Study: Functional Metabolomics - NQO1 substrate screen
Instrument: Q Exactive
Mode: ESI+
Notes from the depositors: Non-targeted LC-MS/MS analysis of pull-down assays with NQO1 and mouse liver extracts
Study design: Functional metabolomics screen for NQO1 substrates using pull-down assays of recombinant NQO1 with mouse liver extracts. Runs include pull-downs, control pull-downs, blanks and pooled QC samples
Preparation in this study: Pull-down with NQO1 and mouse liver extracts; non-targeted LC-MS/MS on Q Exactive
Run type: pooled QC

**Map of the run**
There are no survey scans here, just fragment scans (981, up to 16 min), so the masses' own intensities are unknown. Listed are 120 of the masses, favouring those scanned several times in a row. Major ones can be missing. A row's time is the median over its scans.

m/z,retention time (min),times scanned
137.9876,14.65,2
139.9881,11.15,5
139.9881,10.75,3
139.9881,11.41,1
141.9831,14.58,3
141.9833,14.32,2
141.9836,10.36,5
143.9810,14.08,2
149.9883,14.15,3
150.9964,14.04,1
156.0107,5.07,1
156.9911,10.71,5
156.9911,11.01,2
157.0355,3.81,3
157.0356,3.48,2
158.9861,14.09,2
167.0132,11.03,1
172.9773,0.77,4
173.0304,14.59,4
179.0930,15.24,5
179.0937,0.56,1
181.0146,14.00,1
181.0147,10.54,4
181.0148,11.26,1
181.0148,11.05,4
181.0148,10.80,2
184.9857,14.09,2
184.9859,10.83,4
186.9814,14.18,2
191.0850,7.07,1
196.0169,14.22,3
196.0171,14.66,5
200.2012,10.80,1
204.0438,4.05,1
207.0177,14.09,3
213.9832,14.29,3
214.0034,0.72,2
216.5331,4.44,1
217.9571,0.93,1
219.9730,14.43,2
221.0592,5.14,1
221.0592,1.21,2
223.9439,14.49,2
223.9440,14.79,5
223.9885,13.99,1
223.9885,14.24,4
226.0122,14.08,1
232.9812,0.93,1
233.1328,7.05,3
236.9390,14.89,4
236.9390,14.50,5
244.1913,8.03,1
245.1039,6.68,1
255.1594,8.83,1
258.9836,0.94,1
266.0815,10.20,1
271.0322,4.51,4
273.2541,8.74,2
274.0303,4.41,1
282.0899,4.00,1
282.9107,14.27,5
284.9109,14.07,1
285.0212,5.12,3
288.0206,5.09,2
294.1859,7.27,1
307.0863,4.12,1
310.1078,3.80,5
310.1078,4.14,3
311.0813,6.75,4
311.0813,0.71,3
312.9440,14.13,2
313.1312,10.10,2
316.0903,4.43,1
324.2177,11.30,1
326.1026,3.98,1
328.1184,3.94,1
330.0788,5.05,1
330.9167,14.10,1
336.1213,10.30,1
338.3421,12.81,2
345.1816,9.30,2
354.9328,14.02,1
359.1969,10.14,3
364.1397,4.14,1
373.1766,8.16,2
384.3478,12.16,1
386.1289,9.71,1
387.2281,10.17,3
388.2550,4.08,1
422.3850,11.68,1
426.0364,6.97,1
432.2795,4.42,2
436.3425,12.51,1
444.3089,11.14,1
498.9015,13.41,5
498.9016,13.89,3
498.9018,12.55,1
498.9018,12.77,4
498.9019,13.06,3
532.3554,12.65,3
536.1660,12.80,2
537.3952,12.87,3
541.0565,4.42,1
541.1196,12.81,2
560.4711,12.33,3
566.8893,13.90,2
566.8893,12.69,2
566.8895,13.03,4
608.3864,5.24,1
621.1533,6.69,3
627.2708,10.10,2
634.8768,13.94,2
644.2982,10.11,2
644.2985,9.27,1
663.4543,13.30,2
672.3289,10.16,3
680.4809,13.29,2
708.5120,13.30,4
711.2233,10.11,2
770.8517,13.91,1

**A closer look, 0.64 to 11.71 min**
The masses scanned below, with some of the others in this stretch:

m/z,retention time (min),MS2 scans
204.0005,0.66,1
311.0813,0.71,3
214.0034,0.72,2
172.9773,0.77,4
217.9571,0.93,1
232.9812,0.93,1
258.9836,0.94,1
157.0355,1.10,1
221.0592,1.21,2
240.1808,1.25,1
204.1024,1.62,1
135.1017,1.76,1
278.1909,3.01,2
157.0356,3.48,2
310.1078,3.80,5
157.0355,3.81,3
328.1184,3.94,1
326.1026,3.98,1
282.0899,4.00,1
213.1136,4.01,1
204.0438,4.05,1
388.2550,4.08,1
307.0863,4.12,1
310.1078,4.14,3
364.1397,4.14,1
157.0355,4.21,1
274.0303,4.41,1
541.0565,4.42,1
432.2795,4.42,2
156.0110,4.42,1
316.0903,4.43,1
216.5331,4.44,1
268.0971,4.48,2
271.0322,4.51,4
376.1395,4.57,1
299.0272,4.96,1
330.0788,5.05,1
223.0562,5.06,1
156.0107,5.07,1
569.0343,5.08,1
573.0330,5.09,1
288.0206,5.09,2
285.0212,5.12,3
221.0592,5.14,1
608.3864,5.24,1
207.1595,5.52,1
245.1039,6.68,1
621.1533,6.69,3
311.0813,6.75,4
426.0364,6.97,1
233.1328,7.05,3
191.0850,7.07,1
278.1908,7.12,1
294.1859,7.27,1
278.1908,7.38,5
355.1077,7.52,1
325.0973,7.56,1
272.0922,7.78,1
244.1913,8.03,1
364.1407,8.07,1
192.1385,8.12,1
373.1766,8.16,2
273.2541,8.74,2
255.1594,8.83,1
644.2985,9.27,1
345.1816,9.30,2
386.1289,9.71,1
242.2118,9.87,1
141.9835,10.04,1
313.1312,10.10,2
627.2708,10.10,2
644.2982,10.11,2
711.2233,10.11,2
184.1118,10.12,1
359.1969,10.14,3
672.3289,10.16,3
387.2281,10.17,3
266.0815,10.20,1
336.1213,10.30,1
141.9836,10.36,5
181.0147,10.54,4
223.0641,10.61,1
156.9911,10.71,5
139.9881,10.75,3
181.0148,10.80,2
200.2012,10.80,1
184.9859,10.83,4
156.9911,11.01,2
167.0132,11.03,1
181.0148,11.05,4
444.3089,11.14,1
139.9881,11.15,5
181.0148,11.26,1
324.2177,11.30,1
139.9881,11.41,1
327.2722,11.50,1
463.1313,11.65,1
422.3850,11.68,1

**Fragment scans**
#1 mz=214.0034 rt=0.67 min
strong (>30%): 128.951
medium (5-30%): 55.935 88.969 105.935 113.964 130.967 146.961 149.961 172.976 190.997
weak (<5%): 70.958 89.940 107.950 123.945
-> Reads as inorganic or metal-containing ion.

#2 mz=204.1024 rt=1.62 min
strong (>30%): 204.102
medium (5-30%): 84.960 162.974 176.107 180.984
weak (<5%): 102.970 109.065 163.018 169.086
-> The ion is C12H14NO2+.

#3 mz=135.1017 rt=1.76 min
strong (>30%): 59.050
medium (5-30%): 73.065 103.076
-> [M+H]+ of C6H14O3; best candidate, uncertain: Diglyme, COCCOCCOC. Class: Organooxygen compounds.
Fragment ions: m/z 59.050 C3H7O+ loss of C3H8O2; m/z 73.065 C4H9O+ loss of C2H6O2; m/z 103.076 C5H11O2+ loss of CH4O
Ranked candidates for C6H14O3 [M+H]+: Diglyme, COCCOCCOC, p=56%; 1,2,6-Hexanetriol, OCCCCC(O)CO, p=5%; other, p=39%

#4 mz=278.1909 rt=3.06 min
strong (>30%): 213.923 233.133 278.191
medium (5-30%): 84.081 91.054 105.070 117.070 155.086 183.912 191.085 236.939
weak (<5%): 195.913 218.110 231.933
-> The ion is C20H24N+. Class: Dibenzocycloheptenes.
Fragment ions: m/z 84.081 C5H10N+; m/z 91.054 C7H7+; m/z 105.070 C8H9+; m/z 117.070 C9H9+; m/z 155.086 C12H11+; m/z 191.085 C15H11+ loss of C5H13N; m/z 218.110 C17H14+•; m/z 233.133 C18H17+ loss of C2H7N; m/z 278.191 C20H24N+ (precursor)

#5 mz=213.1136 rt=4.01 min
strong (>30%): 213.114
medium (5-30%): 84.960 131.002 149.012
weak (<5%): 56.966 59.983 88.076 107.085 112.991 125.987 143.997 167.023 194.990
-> Unassigned.

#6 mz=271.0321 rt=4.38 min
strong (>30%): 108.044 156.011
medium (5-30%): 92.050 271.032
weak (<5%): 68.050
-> Putatively sulfamethizole (C9H10N4O2S2, [M+H]+): Cc1nnc(NS(=O)(=O)c2ccc(N)cc2)s1. Class: Benzene and substituted derivatives.
Fragment ions: m/z 92.050 C6H6N+ from *c1ccc(N)cc1; m/z 108.044 C6H6NO+; m/z 156.011 C6H6NO2S+ from *S(=O)(=O)c1ccc(N)cc1; m/z 271.032 C9H11N4O2S2+ (precursor)

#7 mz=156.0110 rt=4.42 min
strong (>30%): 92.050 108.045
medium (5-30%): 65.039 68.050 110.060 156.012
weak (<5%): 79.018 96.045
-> The ion is C6H6NO2S+. Class: Benzene and substituted derivatives.
Fragment ions: m/z 65.039 C5H5+ loss of CHNO2S; m/z 68.050 C4H6N+ loss of C2O2S; m/z 92.050 C6H6N+ loss of O2S; m/z 108.045 C6H6NO+ loss of OS; m/z 156.012 C6H6NO2S+ (precursor)

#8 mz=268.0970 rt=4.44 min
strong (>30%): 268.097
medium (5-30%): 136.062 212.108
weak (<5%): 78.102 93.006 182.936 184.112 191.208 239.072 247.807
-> Tentative composition C16H14NO3+.

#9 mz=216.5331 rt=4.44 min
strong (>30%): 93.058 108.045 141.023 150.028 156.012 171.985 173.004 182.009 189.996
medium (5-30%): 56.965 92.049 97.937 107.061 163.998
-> Not annotated.

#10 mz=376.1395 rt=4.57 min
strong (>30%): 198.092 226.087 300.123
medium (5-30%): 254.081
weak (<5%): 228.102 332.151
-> The ion is C19H22NO7+.
Fragment ions: m/z 198.092 C13H12NO+; m/z 226.087 C14H12NO2+; m/z 228.102 C14H14NO2+; m/z 254.081 C15H12NO3+; m/z 300.123 C17H18NO4+ loss of C2H4O3

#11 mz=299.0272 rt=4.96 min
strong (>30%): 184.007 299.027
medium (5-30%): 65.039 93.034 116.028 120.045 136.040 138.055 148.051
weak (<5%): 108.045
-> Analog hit: sulfamethizole | Cc1nnc(NS(=O)(=O)c2ccc(N)cc2)s1 | [M+H]+ | delta +27.9949 | +CO. Ion C10H11N4O3S2+, neutral C10H10N4O3S2. The link is tentative.
Fragment ions: m/z 65.039 C5H5+; m/z 93.034 C6H5O+; m/z 108.045 C6H6NO+; m/z 116.028 C3H6N3S+; m/z 120.045 C7H6NO+; m/z 136.040 C7H6NO2+; m/z 138.055 C7H8NO2+; m/z 148.051 C7H6N3O+; m/z 184.007 C7H6NO3S+; m/z 299.027 C10H11N4O3S2+ (precursor)

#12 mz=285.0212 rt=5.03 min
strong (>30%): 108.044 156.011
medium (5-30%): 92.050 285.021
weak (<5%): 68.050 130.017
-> Sulfachloropyridazine, C10H9ClN4O2S, [M+H]+, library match (level 2). SMILES Nc1ccc(S(=O)(=O)Nc2ccc(Cl)nn2)cc1. (Benzenoids > Benzene and substituted derivatives).
Fragment ions: m/z 68.050 C4H6N+; m/z 92.050 C6H6N+ from *c1ccc(N)cc1; m/z 108.044 C6H6NO+; m/z 130.017 C4H5ClN3+ from *Nc1ccc(Cl)nn1; m/z 156.011 C6H6NO2S+ from *S(=O)(=O)c1ccc(N)cc1; m/z 285.021 C10H10ClN4O2S+ (precursor)

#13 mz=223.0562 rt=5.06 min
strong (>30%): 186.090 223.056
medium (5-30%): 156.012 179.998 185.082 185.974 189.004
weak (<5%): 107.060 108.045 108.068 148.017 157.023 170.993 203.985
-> Not annotated.

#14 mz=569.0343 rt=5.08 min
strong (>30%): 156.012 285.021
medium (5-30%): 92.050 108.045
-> Elutes with scan 12, and the two masses fit one molecule, C10H9ClN4O2S, as [M+H]+ there and [2M+H]+ here. That would make the ion C20H19Cl2N8O4S2+.
Fragment ions: m/z 92.050 C6H6N+; m/z 108.045 C6H6NO+

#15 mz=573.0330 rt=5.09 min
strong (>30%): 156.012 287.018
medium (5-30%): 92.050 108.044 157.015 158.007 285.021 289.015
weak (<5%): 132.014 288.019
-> The ion at 287.018 would be the monomer if this is a proton-bound dimer.

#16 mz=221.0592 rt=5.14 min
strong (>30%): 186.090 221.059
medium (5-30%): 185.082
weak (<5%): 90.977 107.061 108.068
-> C10H10ClN4+; most likely C10H9ClN4 as [M+H]+. No structure assigned.
Fragment ions: m/z 185.082 C10H9N4+ loss of HCl; m/z 186.090 C10H10N4+•; m/z 221.059 C10H10ClN4+ (precursor)
Ranked candidates for C10H9ClN4 [M+H]+: 4-N-(6-chloropyridazin-3-yl)benzene-1,4-diamine, Nc1ccc(Nc2ccc(Cl)nn2)cc1, p=22%; Nc1ccc(Nc2nccc(Cl)n2)cc1 (in silico), p=3%; other, p=75%

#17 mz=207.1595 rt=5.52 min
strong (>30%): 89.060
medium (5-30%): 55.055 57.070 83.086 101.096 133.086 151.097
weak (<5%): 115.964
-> [M+H]+ of C10H22O4: Triethylene glycol monobutyl ether, CCCCOCCOCCOCCO. Class: Organooxygen compounds.
Fragment ions: m/z 55.055 C4H7+; m/z 57.070 C4H9+ from *CCCC; m/z 83.086 C6H11+; m/z 89.060 C4H9O2+ from *CCOCCO; m/z 101.096 C6H13O+ from *CCOCCCC; m/z 133.086 C6H13O3+ from *CCOCCOCCO; m/z 151.097 C6H15O4+ from *OCCOCCOCCO
Ranked candidates for C10H22O4 [M+H]+: Triethylene glycol monobutyl ether, CCCCOCCOCCOCCO, p=92%; other, p=8%

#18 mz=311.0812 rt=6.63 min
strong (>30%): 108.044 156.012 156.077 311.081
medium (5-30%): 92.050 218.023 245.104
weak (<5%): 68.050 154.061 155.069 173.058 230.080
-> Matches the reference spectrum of Sulfadimethoxine. Formula C12H14N4O4S, ion [M+H]+, structure COc1cc(NS(=O)(=O)c2ccc(N)cc2)nc(OC)n1. The spectrum does not separate it from Sulfadoxine (COc1ncnc(NS(=O)(=O)c2ccc(N)cc2)c1OC). Class: Benzenoids / Benzene and substituted derivatives.
Fragment ions: m/z 92.050 C6H6N+; m/z 108.044 C6H6NO+; m/z 154.061 C6H8N3O2+; m/z 156.012 C6H6NO2S+; m/z 156.077 C6H10N3O2+; m/z 218.023 C6H8N3O4S+ loss of C6H7N; m/z 245.104 C12H13N4O2+ loss of H2O2S; m/z 311.081 C12H15N4O4S+ (precursor)

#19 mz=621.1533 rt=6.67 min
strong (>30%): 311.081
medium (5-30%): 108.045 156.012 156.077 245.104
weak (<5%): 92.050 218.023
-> Elutes with scan 18, and together they fit one molecule, C12H14N4O4S, as [M+H]+ there and [2M+H]+ here. The ion is then C24H29N8O8S2+.
Fragment ions: m/z 108.045 C6H6NO+; m/z 156.012 C6H6NO2S+; m/z 156.077 C6H10N3O2+

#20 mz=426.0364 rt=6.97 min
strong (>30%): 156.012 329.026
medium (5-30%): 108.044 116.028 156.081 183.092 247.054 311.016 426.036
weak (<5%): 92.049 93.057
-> C15H16N5O4S3+; most likely C15H15N5O4S3 as [M+H]+. No structure assigned. Class: Benzene and substituted derivatives.
Fragment ions: m/z 92.049 C6H6N+; m/z 108.044 C6H6NO+; m/z 116.028 C3H6N3S+; m/z 156.012 C6H6NO2S+; m/z 156.081 C11H10N+; m/z 247.054 C12H11N2O2S+; m/z 311.016 C12H11N2O4S2+; m/z 426.036 C15H16N5O4S3+ (precursor)
Ranked candidates for C15H15N5O4S3 [M+H]+: Cc1nnc(NS(=O)(=O)c2ccc(NS(=O)(=O)c3ccc(N)cc3)cc2)s1 (in silico), p=22%; other, p=78%

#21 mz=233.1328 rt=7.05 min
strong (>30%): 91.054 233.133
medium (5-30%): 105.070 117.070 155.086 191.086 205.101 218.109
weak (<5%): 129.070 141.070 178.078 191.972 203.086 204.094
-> The ion is C18H17+.
Fragment ions: m/z 91.054 C7H7+; m/z 105.070 C8H9+; m/z 117.070 C9H9+; m/z 129.070 C10H9+; m/z 155.086 C12H11+ loss of C6H6; m/z 191.086 C15H11+ loss of C3H6; m/z 203.086 C16H11+ loss of C2H6; m/z 204.094 C16H12+•; m/z 205.101 C16H13+ loss of C2H4; m/z 218.109 C17H14+•; m/z 233.133 C18H17+ (precursor)

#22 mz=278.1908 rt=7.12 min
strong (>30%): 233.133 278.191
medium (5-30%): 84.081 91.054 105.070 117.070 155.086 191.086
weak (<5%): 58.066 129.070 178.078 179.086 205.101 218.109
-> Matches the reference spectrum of Amitriptyline. Formula C20H23N, ion [M+H]+, structure CN(C)CCC=C1c2ccccc2CCc2ccccc21. Compound class: Dibenzocycloheptenes.
Fragment ions: m/z 58.066 C3H8N+ dimethyliminium; m/z 84.081 C5H10N+; m/z 91.054 C7H7+ benzyl/tropylium; m/z 105.070 C8H9+; m/z 117.070 C9H9+; m/z 129.070 C10H9+; m/z 155.086 C12H11+; m/z 179.086 C14H11+ loss of C6H13N; m/z 191.086 C15H11+ loss of C5H13N; m/z 205.101 C16H13+ from *C=C1c2ccccc2CCc2ccccc21; m/z 218.109 C17H14+•; m/z 233.133 C18H17+ loss of C2H7N; m/z 278.191 C20H24N+ (precursor)

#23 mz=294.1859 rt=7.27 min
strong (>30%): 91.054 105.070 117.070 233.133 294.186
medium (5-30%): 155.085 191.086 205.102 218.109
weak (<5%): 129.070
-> The ion is C20H24NO+. Class: Dibenzocycloheptenes.
Fragment ions: m/z 91.054 C7H7+; m/z 105.070 C8H9+; m/z 117.070 C9H9+; m/z 155.085 C12H11+; m/z 191.086 C15H11+; m/z 205.102 C16H13+ loss of C4H11NO; m/z 218.109 C17H14+•; m/z 233.133 C18H17+ loss of C2H7NO; m/z 294.186 C20H24NO+ (precursor)

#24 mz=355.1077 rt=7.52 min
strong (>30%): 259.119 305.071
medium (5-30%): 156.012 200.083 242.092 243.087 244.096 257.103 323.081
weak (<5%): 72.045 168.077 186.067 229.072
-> C14H19N4O5S+; most likely C14H18N4O5S as [M+H]+. No structure assigned.
Fragment ions: m/z 156.012 C6H6NO2S+; m/z 168.077 C7H10N3O2+; m/z 200.083 C11H10N3O+; m/z 229.072 C11H9N4O2+; m/z 242.092 C13H12N3O2+; m/z 243.087 C12H11N4O2+; m/z 244.096 C12H12N4O2+•; m/z 257.103 C13H13N4O2+; m/z 259.119 C13H15N4O2+ loss of CH4O3S; m/z 305.071 C13H13N4O3S+; m/z 323.081 C13H15N4O4S+ loss of CH4O

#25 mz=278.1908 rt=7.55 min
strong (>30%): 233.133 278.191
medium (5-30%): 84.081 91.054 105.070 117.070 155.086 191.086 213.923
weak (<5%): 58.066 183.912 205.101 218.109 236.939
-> The ion is C20H24N+. Class: Dibenzocycloheptenes.
Fragment ions: m/z 58.066 C3H8N+; m/z 84.081 C5H10N+; m/z 91.054 C7H7+; m/z 105.070 C8H9+; m/z 117.070 C9H9+; m/z 155.086 C12H11+; m/z 191.086 C15H11+ loss of C5H13N; m/z 205.101 C16H13+ loss of C4H11N; m/z 218.109 C17H14+•; m/z 233.133 C18H17+ loss of C2H7N; m/z 278.191 C20H24N+ (precursor)

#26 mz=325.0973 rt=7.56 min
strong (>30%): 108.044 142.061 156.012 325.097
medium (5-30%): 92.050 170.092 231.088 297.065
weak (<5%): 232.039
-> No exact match. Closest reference: sulfacytine, CCn1ccc(NS(=O)(=O)c2ccc(N)cc2)nc1=O ([M+H]+ 295.0859), shifted by +30.0106 (+CH2O). Formula C13H16N4O4S, [M+H]+. The scaffold is a hypothesis.
Fragment ions: m/z 92.050 C6H6N+; m/z 108.044 C6H6NO+; m/z 142.061 C5H8N3O2+; m/z 156.012 C6H6NO2S+; m/z 170.092 C7H12N3O2+; m/z 325.097 C13H17N4O4S+ (precursor)

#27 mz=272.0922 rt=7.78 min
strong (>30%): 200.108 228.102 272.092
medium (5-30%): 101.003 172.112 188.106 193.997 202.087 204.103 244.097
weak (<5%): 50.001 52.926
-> The ion is C15H14NO4+.
Fragment ions: m/z 172.112 C12H14N+ loss of C3O4; m/z 188.106 C12H14NO+ loss of C3O3; m/z 200.108 C13H14NO+ loss of C2O3; m/z 202.087 C12H12NO2+ loss of C3H2O2; m/z 228.102 C14H14NO2+ loss of CO2; m/z 244.097 C14H14NO3+ loss of CO; m/z 272.092 C15H14NO4+ (precursor)

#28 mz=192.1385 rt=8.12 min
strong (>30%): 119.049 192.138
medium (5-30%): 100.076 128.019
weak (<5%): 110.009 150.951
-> The ion is C12H18NO+. Class: Benzene and substituted derivatives.
Fragment ions: m/z 100.076 C5H10NO+ loss of C7H8; m/z 119.049 C8H7O+ loss of C4H11N; m/z 192.138 C12H18NO+ (precursor)

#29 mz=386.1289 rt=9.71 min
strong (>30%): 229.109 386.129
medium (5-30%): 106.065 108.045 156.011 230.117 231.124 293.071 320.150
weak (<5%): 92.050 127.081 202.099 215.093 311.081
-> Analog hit: Sulfapyrazole | Cc1cc(NS(=O)(=O)c2ccc(N)cc2)n(-c2ccccc2)n1 | [M+H]+ | delta +57.0215 | +C2H3NO. So [M+H]+ of C18H19N5O3S. Treat the relationship as a lead only.
Fragment ions: m/z 92.050 C6H6N+; m/z 106.065 C7H8N+; m/z 108.045 C6H6NO+; m/z 156.011 C6H6NO2S+; m/z 202.099 C11H12N3O+; m/z 215.093 C11H11N4O+; m/z 229.109 C12H13N4O+; m/z 230.117 C14H16NO2+; m/z 231.124 C12H15N4O+; m/z 293.071 C12H13N4O3S+ loss of C6H7N; m/z 386.129 C18H20N5O3S+ (precursor)

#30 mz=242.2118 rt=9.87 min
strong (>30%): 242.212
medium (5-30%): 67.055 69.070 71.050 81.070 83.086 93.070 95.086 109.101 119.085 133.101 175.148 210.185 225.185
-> The ion is C14H28NO2+.
Fragment ions: m/z 67.055 C5H7+; m/z 69.070 C5H9+; m/z 71.050 C4H7O+; m/z 81.070 C6H9+; m/z 83.086 C6H11+; m/z 93.070 C7H9+; m/z 95.086 C7H11+; m/z 109.101 C8H13+; m/z 119.085 C9H11+; m/z 133.101 C10H13+; m/z 175.148 C13H19+; m/z 210.185 C13H24NO+ loss of CH4O; m/z 225.185 C14H25O2+ loss of NH3; m/z 242.212 C14H28NO2+ (precursor)

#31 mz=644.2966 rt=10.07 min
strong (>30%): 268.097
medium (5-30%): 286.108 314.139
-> Tentative composition C36H42N3O8+. Another ion of the same compound would help confirm this.
Fragment ions: m/z 268.097 C16H14NO3+; m/z 286.108 C16H16NO4+; m/z 314.139 C18H20NO4+

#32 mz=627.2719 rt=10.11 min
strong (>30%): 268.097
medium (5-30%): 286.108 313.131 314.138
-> The ion is C36H39N2O8+. Class: Coumarins and derivatives.
Fragment ions: m/z 268.097 C16H14NO3+; m/z 286.108 C16H16NO4+

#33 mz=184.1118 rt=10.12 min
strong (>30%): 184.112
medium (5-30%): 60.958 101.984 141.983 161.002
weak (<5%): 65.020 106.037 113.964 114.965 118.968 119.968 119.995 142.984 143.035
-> No confident match or formula.

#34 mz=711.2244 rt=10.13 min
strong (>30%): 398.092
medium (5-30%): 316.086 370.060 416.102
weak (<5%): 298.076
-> Candidate ion formulas, none certain: C37H41Cl2N2O8+ 0.08.

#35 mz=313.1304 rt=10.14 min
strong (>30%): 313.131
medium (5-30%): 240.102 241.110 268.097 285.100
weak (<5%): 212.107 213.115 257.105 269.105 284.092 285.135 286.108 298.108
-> Mass differences fit CO to 285.135, C2H4 to 285.100.

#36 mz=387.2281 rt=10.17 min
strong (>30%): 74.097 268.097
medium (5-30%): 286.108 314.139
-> C22H31N2O4+; most likely C22H30N2O4 as [M+H]+. No structure assigned.
Fragment ions: m/z 74.097 C4H12N+; m/z 286.108 C16H16NO4+; m/z 314.139 C18H20NO4+ loss of C4H11N

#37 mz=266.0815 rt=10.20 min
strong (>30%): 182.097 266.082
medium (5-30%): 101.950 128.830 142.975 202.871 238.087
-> The ion is C16H12NO3+.
Fragment ions: m/z 182.097 C13H12N+ loss of C3O3; m/z 238.087 C15H12NO2+ loss of CO; m/z 266.082 C16H12NO3+ (precursor)

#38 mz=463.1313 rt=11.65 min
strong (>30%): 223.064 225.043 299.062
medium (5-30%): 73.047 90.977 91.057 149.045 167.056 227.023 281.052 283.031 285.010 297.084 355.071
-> Level 2: C23H25F3N2O5S | [M+H-2H2O]+ | CC1CN(c2ccc(OC(F)(F)F)cc2)CC(C)N1S(=O)(=O)c1cccc2c1CC(C(=O)O)C2.
Fragment ions: m/z 91.057 C4H11S+; m/z 281.052 C16H7F2N2O+; m/z 299.062 C16H9F2N2O2+; m/z 355.071 C19H13F2N2OS+

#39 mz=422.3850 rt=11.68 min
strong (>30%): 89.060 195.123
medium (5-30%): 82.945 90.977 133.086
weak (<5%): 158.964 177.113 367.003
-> C23H52NO5+; most likely C23H48O5 as [M+NH4]+. No structure assigned.
Fragment ions: m/z 195.123 C8H19O5+
Ranked candidates for C23H48O5 [M+NH4]+: 2-[2-[2-(2-pentadecoxyethoxy)ethoxy]ethoxy]ethanol, CCCCCCCCCCCCCCCOCCOCCOCCOCCO, p=48%; other, p=52%

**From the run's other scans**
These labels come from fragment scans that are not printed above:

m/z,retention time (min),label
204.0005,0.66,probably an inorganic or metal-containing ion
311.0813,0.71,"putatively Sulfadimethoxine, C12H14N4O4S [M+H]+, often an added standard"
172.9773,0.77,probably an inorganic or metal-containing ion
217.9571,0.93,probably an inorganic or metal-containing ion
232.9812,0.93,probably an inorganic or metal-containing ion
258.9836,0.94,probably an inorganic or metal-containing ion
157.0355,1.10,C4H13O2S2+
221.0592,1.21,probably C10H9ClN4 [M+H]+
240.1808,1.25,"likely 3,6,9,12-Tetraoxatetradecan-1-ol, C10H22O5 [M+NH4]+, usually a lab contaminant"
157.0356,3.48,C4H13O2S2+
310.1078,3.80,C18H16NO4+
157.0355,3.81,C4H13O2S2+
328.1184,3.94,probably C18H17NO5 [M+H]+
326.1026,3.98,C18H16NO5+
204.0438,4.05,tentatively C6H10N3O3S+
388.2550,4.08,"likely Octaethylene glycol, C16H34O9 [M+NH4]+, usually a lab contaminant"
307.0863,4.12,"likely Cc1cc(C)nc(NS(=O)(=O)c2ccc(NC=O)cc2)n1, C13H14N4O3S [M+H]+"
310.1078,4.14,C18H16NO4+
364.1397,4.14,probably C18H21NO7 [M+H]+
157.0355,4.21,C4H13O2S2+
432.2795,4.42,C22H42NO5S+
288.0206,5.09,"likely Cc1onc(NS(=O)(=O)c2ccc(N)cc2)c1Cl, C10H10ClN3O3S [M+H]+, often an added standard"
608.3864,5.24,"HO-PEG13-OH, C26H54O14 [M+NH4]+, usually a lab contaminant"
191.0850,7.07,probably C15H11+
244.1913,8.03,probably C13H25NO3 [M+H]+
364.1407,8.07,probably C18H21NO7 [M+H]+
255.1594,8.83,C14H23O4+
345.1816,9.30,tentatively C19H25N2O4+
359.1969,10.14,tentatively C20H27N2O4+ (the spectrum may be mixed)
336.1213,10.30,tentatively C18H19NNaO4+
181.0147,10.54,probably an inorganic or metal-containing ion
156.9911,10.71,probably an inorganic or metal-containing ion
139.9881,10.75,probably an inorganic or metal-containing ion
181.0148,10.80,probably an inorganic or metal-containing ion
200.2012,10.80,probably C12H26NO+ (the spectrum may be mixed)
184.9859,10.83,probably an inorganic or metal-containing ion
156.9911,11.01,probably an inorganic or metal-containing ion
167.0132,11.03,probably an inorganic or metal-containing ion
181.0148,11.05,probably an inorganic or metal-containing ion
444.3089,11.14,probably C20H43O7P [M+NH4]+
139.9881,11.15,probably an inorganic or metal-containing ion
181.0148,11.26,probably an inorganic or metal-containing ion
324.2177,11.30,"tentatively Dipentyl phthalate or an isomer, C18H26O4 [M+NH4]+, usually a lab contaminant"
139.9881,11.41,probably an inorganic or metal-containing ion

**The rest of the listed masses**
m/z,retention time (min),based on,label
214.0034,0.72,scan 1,probably an inorganic or metal-containing ion
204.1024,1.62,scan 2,probably C12H14NO2+
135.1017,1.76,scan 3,"tentatively Diglyme, C6H14O3 [M+H]+, usually a lab contaminant"
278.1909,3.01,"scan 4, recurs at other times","C20H24N+ (perhaps background, or a peak's tail)"
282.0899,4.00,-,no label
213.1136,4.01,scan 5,no label
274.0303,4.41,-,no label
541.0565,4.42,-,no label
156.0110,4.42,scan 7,C6H6NO2S+
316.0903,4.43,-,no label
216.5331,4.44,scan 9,no label
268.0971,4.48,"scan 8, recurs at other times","tentatively C16H14NO3+ (perhaps background, or a peak's tail)"
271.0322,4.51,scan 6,"putatively sulfamethizole, C9H10N4O2S2 [M+H]+, often an added standard"
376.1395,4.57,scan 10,C19H22NO7+
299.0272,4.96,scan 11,probably C10H10N4O3S2 [M+H]+
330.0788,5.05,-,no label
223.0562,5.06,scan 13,no label
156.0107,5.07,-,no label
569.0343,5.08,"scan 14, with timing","probably [2M+H]+ of the molecule that gives 285.0212 (putatively Sulfachloropyridazine), often an added standard"
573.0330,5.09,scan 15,no label
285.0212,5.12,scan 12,"putatively Sulfachloropyridazine, C10H9ClN4O2S [M+H]+, often an added standard"
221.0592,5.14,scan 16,probably C10H9ClN4 [M+H]+
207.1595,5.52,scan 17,"Triethylene glycol monobutyl ether, C10H22O4 [M+H]+, usually a lab contaminant"
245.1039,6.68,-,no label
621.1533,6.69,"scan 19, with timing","probably [2M+H]+ of the molecule that gives 311.0813 (putatively Sulfadimethoxine or an isomer), often an added standard"
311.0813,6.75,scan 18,"putatively Sulfadimethoxine or an isomer, C12H14N4O4S [M+H]+, often an added standard"
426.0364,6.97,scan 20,probably C15H15N5O4S3 [M+H]+
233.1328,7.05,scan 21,C18H17+
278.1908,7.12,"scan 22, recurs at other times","putatively Amitriptyline, C20H23N [M+H]+ (perhaps background, or a peak's tail)"
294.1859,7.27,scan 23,C20H24NO+
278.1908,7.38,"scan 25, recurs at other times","C20H24N+ (perhaps background, or a peak's tail)"
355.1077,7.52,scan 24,probably C14H18N4O5S [M+H]+
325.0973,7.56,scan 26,probably C13H16N4O4S [M+H]+
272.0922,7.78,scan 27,C15H14NO4+
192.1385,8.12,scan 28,C12H18NO+
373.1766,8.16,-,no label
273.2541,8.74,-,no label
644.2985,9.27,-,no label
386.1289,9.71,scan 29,probably C18H19N5O3S [M+H]+
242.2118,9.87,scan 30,C14H28NO2+
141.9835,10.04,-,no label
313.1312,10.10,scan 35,no label
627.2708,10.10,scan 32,C36H39N2O8+
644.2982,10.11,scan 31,tentatively C36H42N3O8+
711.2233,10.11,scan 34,no label
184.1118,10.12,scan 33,no label
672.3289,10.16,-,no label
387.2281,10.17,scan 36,probably C22H30N2O4 [M+H]+
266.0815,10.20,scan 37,C16H12NO3+
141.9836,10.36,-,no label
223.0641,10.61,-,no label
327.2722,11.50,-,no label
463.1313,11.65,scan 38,"putatively CC1CN(c2ccc(OC(F)(F)F)cc2)CC(C)N1S(=O)(=O)c1cccc2c1CC(C(=O)O)C2, C23H25F3N2O5S [M+H-2H2O]+"
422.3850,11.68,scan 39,probably C23H48O5 [M+NH4]+

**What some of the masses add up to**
- At 5.12 min, 2 masses probably come from one molecule, putatively Sulfachloropyridazine (C10H9ClN4O2S), often an added standard: 285.0212 [M+H]+ and 569.0343 [2M+H]+.
- At 6.75 min, 2 masses probably come from one molecule, putatively Sulfadimethoxine or an isomer (C12H14N4O4S), often an added standard: 311.0813 [M+H]+ and 621.1533 [2M+H]+.